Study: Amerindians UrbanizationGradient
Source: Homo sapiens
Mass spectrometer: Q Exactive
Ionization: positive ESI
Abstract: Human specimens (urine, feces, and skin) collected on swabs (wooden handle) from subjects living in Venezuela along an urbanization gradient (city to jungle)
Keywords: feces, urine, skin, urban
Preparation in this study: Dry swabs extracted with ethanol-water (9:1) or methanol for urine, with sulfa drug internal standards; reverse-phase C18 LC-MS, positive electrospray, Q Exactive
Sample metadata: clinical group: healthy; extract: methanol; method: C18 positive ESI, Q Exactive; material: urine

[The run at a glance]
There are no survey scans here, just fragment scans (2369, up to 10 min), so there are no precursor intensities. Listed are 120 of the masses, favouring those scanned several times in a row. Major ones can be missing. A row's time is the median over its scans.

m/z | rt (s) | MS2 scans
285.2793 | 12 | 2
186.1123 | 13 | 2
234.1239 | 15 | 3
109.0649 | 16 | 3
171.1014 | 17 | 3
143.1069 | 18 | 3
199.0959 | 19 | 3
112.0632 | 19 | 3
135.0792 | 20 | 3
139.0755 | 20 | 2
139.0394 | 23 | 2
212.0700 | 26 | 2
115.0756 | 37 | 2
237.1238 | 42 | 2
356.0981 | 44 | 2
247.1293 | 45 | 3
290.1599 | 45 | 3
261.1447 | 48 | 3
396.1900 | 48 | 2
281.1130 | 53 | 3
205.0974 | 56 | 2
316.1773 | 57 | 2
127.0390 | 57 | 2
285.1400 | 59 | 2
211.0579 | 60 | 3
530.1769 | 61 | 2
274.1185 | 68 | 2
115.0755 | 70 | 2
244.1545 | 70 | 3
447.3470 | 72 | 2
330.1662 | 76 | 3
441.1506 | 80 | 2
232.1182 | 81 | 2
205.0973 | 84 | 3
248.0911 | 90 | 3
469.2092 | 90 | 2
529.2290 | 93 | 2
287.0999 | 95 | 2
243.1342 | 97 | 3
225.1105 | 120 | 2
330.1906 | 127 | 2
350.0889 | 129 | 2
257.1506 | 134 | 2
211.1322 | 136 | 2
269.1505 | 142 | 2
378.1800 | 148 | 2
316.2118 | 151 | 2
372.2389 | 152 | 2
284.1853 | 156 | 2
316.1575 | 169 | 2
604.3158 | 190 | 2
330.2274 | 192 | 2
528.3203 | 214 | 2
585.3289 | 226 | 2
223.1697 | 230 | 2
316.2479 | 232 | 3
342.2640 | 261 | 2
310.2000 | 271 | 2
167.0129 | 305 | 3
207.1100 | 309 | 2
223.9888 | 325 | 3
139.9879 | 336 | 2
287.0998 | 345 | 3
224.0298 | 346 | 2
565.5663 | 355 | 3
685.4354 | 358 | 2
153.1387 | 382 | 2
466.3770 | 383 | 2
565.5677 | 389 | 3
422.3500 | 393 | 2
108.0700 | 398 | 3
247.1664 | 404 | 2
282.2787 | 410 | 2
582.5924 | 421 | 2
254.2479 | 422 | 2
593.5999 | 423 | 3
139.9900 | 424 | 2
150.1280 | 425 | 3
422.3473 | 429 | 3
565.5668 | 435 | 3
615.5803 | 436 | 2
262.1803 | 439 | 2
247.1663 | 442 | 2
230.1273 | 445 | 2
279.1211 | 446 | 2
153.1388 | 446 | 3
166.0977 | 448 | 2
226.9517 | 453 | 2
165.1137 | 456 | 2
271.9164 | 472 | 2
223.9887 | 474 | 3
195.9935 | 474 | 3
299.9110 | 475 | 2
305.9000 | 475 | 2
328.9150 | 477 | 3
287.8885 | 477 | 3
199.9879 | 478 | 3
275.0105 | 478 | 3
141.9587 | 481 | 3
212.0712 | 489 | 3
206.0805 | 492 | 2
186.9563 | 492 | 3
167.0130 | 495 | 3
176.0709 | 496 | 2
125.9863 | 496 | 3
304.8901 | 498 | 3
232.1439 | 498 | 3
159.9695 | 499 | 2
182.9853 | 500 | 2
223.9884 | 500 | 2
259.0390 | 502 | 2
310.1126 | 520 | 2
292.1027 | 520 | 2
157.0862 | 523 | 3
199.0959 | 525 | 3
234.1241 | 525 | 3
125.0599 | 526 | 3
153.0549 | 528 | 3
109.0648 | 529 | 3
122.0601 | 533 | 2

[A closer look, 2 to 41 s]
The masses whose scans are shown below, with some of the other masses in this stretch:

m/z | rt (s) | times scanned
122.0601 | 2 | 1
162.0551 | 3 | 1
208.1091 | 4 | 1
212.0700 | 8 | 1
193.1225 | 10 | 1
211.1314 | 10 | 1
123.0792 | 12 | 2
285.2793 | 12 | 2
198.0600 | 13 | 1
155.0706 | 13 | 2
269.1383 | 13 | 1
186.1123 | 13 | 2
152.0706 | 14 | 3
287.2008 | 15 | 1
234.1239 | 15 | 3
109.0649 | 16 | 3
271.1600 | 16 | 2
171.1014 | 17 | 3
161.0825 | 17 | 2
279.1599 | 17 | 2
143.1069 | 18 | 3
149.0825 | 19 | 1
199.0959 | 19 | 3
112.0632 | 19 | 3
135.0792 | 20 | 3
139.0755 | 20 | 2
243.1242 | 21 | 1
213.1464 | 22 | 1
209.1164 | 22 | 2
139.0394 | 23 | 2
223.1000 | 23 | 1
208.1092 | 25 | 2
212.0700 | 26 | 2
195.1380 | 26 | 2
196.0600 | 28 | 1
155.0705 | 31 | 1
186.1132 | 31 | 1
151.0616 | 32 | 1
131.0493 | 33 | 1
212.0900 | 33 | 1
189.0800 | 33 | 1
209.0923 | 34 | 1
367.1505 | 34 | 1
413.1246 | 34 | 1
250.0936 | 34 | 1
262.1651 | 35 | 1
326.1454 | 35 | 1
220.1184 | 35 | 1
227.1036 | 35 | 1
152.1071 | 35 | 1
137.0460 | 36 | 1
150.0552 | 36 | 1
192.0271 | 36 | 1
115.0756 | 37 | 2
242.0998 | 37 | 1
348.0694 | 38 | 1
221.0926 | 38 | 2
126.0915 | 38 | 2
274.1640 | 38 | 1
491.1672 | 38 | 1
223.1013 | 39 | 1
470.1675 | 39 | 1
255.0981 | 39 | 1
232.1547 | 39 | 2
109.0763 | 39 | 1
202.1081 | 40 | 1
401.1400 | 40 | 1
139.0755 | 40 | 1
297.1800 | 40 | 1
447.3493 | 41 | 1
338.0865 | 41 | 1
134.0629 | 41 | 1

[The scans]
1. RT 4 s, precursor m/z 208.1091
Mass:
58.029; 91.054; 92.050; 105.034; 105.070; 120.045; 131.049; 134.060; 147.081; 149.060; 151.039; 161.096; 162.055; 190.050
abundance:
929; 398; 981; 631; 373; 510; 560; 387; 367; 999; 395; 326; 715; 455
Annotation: Best ion formula, uncertain: C10H14N3O2+. The call may need more than this one scan. (p = 0.70)

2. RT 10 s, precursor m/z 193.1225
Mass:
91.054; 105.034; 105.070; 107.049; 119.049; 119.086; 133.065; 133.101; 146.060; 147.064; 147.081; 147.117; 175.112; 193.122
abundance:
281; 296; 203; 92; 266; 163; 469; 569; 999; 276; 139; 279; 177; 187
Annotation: The ion is C12H17O2+. (p = 1.00).
Structure candidates, most likely first:
Jasmonic acid, CCC=CCC1C(=O)CCC1CC(=O)O as [M+H-H2O]+ (27%)
CC1(C)C2CC=C(C=CC(=O)O)C1C2 as [M+H]+ (8%)
none of these (65%)

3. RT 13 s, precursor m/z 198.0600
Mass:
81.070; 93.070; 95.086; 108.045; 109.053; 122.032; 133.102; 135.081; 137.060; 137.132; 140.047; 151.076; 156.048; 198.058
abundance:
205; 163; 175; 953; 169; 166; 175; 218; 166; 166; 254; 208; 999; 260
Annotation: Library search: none. No confident formula. Small ions: 135.081 C9H11O+, 108.045 C6H6NO+, 95.086 C7H11+, 93.070 C7H9+, 81.070 C6H9+.

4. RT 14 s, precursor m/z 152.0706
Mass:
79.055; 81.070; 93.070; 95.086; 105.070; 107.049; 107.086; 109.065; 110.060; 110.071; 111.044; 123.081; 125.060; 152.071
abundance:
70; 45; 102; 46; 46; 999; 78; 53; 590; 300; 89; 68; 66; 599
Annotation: Tentatively Acetaminophen, CC(=O)Nc1ccc(O)cc1 (C8H9NO2, [M+H]+). (p = 0.68).
Structure candidates for C8H9NO2 [M+H]+, most likely first:
Acetaminophen, CC(=O)Nc1ccc(O)cc1 (68%)
4-Hydroxyphenylacetamide, NC(=O)Cc1ccc(O)cc1 (5%)
none of these (27%)

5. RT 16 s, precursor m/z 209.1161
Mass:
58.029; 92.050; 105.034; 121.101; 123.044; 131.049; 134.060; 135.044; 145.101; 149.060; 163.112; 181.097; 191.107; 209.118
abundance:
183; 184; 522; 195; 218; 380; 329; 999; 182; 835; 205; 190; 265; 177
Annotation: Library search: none. No confident formula. Mass differences fit CH2O2 + H2O to 145.101. Small ions: 163.112 C11H15O+, 145.101 C11H13+, 121.101 C9H13+, 58.029 C2H4NO+.

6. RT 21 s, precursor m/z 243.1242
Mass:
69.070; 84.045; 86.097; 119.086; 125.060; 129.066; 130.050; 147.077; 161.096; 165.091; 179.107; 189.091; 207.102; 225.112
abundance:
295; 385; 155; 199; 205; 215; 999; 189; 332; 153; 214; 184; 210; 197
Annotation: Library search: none. No confident formula. Mass differences fit CH2O2 + H2O to 179.107. Small ions: 125.060 C7H9O2+, 119.086 C9H11+, 86.097 C5H12N+, 84.045 C4H6NO+, 69.070 C5H9+. Possible markers: 86.097 (leucine or isoleucine immonium), 84.045 (glutamate or glutamine fragment).

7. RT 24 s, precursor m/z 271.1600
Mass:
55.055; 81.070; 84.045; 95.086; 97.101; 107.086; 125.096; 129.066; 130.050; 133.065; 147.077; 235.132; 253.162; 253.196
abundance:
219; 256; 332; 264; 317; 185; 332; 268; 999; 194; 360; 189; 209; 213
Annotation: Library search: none. No confident formula. Small ions: 84.045 C4H6NO+, 55.055 C4H7+. Possible markers: 84.045 (glutamate or glutamine fragment).

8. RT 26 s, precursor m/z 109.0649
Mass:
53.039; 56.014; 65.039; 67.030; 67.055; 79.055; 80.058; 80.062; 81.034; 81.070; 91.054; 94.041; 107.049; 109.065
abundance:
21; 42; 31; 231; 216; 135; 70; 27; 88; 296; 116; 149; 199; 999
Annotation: C7H9O+; most likely C7H8O as [M+H]+. No structure assigned. (p = 0.97)

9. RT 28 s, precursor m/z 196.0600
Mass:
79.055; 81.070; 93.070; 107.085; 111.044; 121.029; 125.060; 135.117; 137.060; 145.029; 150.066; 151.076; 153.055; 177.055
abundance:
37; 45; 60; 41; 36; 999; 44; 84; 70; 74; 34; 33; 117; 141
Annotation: The ion is C9H10NO4+. (p = 0.92)

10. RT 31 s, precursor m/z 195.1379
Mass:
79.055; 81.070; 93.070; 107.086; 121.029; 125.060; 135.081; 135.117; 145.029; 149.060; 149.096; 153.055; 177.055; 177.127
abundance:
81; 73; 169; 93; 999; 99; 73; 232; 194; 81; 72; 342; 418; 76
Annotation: The ion is C12H19O2+. Much of the strong signal is not assigned to this ion.

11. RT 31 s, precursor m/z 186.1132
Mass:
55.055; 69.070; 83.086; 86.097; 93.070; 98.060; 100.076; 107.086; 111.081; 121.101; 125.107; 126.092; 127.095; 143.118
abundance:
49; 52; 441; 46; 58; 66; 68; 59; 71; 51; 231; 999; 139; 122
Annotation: The ion is C9H16NO3+. (p = 0.99)

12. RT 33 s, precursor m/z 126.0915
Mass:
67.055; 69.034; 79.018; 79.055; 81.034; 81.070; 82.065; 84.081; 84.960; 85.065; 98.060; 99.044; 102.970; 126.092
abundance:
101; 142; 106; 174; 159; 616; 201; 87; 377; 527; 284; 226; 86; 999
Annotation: The ion is C7H12NO+. (p = 0.94)

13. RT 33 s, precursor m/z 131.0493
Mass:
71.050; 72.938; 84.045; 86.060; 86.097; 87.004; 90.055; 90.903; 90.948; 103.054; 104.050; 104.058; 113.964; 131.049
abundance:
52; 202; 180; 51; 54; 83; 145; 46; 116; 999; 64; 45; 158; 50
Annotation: The ion is C9H7O+. (p = 1.00).
Structure candidates for C9H8O2 [M+H-H2O]+, most likely first:
Cinnamic acid, O=C(O)C=Cc1ccccc1 (14%)
none of these (86%)

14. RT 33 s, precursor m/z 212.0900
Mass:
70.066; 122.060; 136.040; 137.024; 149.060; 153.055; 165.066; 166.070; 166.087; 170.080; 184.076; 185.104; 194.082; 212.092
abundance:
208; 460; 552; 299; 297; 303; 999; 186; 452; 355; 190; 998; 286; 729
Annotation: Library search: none. No confident formula. Mass differences fit C2H2O to 170.080. Small ions: 153.055 C8H9O3+, 122.060 C7H8NO+, 70.066 C4H8N+. Possible markers: 70.066 (proline immonium).

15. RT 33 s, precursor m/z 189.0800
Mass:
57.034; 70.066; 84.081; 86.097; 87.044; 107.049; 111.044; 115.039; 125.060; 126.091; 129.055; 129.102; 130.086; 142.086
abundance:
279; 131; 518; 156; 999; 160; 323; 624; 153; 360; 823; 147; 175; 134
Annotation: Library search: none. No confident formula. Small ions: 129.102 C6H13N2O+, 126.091 C7H12NO+, 86.097 C5H12N+, 84.081 C5H10N+, 57.034 C3H5O+. Possible markers: 86.097 (leucine or isoleucine immonium), 84.081 (lysine or pipecolate immonium).

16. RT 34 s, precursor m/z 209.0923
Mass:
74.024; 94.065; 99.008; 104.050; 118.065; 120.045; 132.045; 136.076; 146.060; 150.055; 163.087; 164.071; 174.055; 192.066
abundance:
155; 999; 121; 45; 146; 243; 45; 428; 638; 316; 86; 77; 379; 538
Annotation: Kynurenine, C10H12N2O3, [M+H]+, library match (level 2). SMILES Nc1ccccc1C(=O)CC(N)C(=O)O. Class: Organic oxygen compounds / Organooxygen compounds.

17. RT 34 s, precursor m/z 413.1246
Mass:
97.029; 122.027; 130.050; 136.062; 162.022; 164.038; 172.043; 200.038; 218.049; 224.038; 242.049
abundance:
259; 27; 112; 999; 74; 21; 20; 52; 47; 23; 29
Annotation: C15H21N6O6S+; most likely C15H20N6O6S as [M+H]+. No structure assigned. (p = 0.99). Class: 5'-deoxyribonucleosides.
Structure candidates for C15H20N6O6S [M+H]+, most likely first:
CC(=O)NC(CSCC1OC(n2cnc3c(N)ncnc32)C(O)C1O)C(=O)O (in silico) (22%)
none of these (78%)

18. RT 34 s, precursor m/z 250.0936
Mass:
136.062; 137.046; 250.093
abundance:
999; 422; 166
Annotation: C10H12N5O3+; most likely C10H11N5O3 as [M+H]+. No structure assigned. (p = 0.87).
Structure candidates for C10H11N5O3 [M+H]+, most likely first:
Nc1ncnc2c1ncn2C1OC(CO)C2OC21 (11%)
Nc1ncnc2c1ncn2C1C=C(O)C(CO)O1 (in silico) (7%)
Nc1ncnc2c1ncn2C1OC(CO)=CC1O (6%)
2-(6-aminopurin-9-yl)-5-methylideneoxolane-3,4-diol, C=C1OC(n2cnc3c(N)ncnc32)C(O)C1O (3%)
none of these (73%)

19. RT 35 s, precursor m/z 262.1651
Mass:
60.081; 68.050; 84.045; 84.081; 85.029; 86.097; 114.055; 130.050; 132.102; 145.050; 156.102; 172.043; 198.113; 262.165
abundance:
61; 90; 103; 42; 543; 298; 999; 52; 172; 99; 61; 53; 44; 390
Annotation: acylcarnitine; CAR 5:0;O; C12H23NO5; [M+H]+.

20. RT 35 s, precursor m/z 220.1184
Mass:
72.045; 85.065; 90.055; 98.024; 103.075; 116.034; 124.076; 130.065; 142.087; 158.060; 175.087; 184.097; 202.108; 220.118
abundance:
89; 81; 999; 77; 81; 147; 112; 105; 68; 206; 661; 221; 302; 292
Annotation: [M+H]+ of C9H17NO5: pantothenic acid, CC(C)(CO)C(O)C(=O)NCCC(=O)O. (p = 0.95).
Structure candidates for C9H17NO5 [M+H]+, most likely first:
pantothenic acid, CC(C)(CO)C(O)C(=O)NCCC(=O)O (95%)
none of these (5%)

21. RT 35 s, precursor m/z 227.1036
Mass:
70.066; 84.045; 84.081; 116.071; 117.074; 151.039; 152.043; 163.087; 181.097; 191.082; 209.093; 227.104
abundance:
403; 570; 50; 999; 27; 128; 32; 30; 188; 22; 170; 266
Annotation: C10H14N2O4, seen as [M+H]+. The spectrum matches PyroGlu-Pro, O=C1CCC(C(=O)N2CCCC2C(=O)O)N1 (MSI level 2). (Carboxylic acids and derivatives)

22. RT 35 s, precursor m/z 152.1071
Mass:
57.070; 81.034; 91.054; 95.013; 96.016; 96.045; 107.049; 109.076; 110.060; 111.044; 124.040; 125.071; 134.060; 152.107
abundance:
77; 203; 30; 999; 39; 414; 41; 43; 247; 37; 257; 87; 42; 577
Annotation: C9H14NO+; most likely C9H13NO as [M+H]+. No structure assigned.

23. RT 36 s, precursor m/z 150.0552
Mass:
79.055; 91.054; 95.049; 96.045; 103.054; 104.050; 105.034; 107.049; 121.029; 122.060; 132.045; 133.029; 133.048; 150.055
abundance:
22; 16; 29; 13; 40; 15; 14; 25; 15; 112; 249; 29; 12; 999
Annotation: Level 3: related to the [M+H-H2O]+ ion of Tropic acid, O=C(O)C(CO)c1ccccc1, with +N -CH (+0.9952 Da). Ion formula C8H8NO2+. Treat the relationship as a lead only.

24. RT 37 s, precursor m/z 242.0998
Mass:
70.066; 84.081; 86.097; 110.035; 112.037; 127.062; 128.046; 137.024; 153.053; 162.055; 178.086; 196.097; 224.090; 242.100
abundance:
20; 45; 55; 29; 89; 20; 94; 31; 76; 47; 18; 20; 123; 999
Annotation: Elutes with scan 20, and together they fit one molecule, C9H17NO5, as [M+H]+ there and [M+Na]+ here. Tentatively pantothenic acid, CC(C)(CO)C(O)C(=O)NCCC(=O)O (C9H17NO5, [M+Na]+). (p = 0.56).
Structure candidates for C9H17NO5 [M+Na]+, most likely first:
pantothenic acid, CC(C)(CO)C(O)C(=O)NCCC(=O)O (56%)
none of these (44%)

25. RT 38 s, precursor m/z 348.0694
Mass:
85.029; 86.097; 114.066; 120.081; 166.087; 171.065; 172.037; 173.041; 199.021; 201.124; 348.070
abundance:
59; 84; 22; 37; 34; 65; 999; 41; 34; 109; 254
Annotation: C14H15NNaO8+; most likely C14H15NO8 as [M+Na]+. No structure assigned. (p = 0.84). Class: Organooxygen compounds.
Structure candidates for C14H15NO8 [M+Na]+, most likely first:
Dihyroxy-1H-indole glucuronide I, O=C(O)C1OC(Oc2cc3[nH]ccc3cc2O)C(O)C(O)C1O (8%)
O=C1Nc2ccccc2C1OC1OC(C(=O)O)C(O)C(O)C1O (in silico) (5%)
none of these (87%)

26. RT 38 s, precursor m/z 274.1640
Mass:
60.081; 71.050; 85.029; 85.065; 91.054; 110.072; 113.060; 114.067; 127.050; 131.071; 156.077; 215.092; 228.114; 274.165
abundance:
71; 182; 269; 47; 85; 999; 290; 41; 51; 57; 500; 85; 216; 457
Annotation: Best ion formula, uncertain: C13H24NO5+.

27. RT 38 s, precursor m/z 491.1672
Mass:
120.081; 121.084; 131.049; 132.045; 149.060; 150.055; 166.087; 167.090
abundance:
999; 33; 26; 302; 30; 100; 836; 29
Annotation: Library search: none. Formula candidates: C23H27N2O10+, score 0.50. Small ions: 120.081 C8H10N+. Possible markers: 120.081 (phenylalanine immonium).

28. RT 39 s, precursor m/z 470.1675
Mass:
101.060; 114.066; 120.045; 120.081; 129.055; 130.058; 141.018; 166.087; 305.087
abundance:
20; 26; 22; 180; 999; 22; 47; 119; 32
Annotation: Best ion formula, uncertain: C21H28NO11+. This scan alone may not settle the call. (p = 0.70)

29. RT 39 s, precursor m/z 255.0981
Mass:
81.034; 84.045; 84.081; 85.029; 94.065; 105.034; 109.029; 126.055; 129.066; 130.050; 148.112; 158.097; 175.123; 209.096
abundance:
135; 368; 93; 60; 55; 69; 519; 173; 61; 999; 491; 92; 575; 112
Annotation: The ion is C11H15N2O5+. (p = 1.00) Class: Carboxylic acids and derivatives.

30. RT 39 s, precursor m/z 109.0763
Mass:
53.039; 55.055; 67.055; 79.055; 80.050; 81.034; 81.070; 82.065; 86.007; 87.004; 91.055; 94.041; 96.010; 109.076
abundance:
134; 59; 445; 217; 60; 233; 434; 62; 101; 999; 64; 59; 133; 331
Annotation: C6H9N2+; most likely C6H8N2 as [M+H]+. No structure assigned.

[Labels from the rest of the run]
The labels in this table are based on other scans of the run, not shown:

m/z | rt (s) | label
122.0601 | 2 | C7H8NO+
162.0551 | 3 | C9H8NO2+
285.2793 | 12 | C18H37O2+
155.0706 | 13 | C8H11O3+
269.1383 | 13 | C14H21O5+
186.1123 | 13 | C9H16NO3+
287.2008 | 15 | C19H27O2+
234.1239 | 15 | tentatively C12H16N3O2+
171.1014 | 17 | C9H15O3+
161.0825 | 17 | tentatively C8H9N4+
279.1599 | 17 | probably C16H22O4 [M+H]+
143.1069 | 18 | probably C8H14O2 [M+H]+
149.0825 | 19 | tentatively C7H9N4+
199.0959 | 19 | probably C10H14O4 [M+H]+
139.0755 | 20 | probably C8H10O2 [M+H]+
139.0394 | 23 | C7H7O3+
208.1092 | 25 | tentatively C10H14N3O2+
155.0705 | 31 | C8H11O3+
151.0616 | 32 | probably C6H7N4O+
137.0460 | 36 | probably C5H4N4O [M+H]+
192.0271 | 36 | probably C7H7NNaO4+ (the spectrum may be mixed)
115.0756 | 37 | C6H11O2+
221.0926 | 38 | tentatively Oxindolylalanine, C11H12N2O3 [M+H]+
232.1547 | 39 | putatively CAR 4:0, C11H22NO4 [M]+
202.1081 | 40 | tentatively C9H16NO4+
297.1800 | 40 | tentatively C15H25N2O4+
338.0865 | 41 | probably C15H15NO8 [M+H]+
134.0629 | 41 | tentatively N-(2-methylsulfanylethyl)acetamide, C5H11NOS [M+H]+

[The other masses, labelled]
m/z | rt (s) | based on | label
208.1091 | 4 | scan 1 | tentatively C10H14N3O2+
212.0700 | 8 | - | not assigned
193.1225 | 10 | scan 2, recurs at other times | C12H17O2+ (perhaps background, or a peak's tail)
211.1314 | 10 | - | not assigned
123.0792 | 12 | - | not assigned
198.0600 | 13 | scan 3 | not assigned
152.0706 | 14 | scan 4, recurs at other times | tentatively Acetaminophen, C8H9NO2 [M+H]+ (perhaps background, or a peak's tail)
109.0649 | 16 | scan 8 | probably C7H8O [M+H]+
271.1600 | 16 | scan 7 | not assigned
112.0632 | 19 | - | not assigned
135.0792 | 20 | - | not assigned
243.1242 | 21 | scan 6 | not assigned
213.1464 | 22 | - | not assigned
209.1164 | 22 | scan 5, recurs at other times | not assigned (perhaps background, or a peak's tail)
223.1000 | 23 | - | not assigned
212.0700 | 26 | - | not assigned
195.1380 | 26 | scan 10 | probably C12H19O2+ (the spectrum may be mixed)
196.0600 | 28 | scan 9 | C9H10NO4+
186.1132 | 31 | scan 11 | C9H16NO3+
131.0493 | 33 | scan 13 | C9H7O+
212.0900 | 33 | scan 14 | not assigned
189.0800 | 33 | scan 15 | not assigned
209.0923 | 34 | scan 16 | putatively Kynurenine, C10H12N2O3 [M+H]+
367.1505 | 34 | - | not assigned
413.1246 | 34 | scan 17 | probably C15H20N6O6S [M+H]+
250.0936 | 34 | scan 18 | probably C10H11N5O3 [M+H]+
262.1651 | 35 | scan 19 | CAR 5:0;O, C12H23NO5 [M+H]+
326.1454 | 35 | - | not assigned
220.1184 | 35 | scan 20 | pantothenic acid, C9H17NO5 [M+H]+
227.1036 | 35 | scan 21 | putatively PyroGlu-Pro, C10H14N2O4 [M+H]+
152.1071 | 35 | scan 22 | probably C9H13NO [M+H]+
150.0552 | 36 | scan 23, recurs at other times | C8H8NO2+ (perhaps background, or a peak's tail)
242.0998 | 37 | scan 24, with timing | probably [M+Na]+ of the molecule that gives 220.1184 (pantothenic acid)
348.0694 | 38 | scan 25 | probably C14H15NO8 [M+Na]+
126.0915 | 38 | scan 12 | C7H12NO+
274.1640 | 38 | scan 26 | tentatively C13H24NO5+
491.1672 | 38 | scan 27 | not assigned
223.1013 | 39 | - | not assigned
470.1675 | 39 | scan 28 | tentatively C21H28NO11+
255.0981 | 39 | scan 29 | C11H15N2O5+
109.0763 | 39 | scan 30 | probably C6H8N2 [M+H]+
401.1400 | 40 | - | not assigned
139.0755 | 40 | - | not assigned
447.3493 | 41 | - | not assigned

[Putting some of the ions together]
- At 35 s, 2 masses probably come from one molecule, pantothenic acid (C9H17NO5): 220.1184 [M+H]+ and 242.0998 [M+Na]+.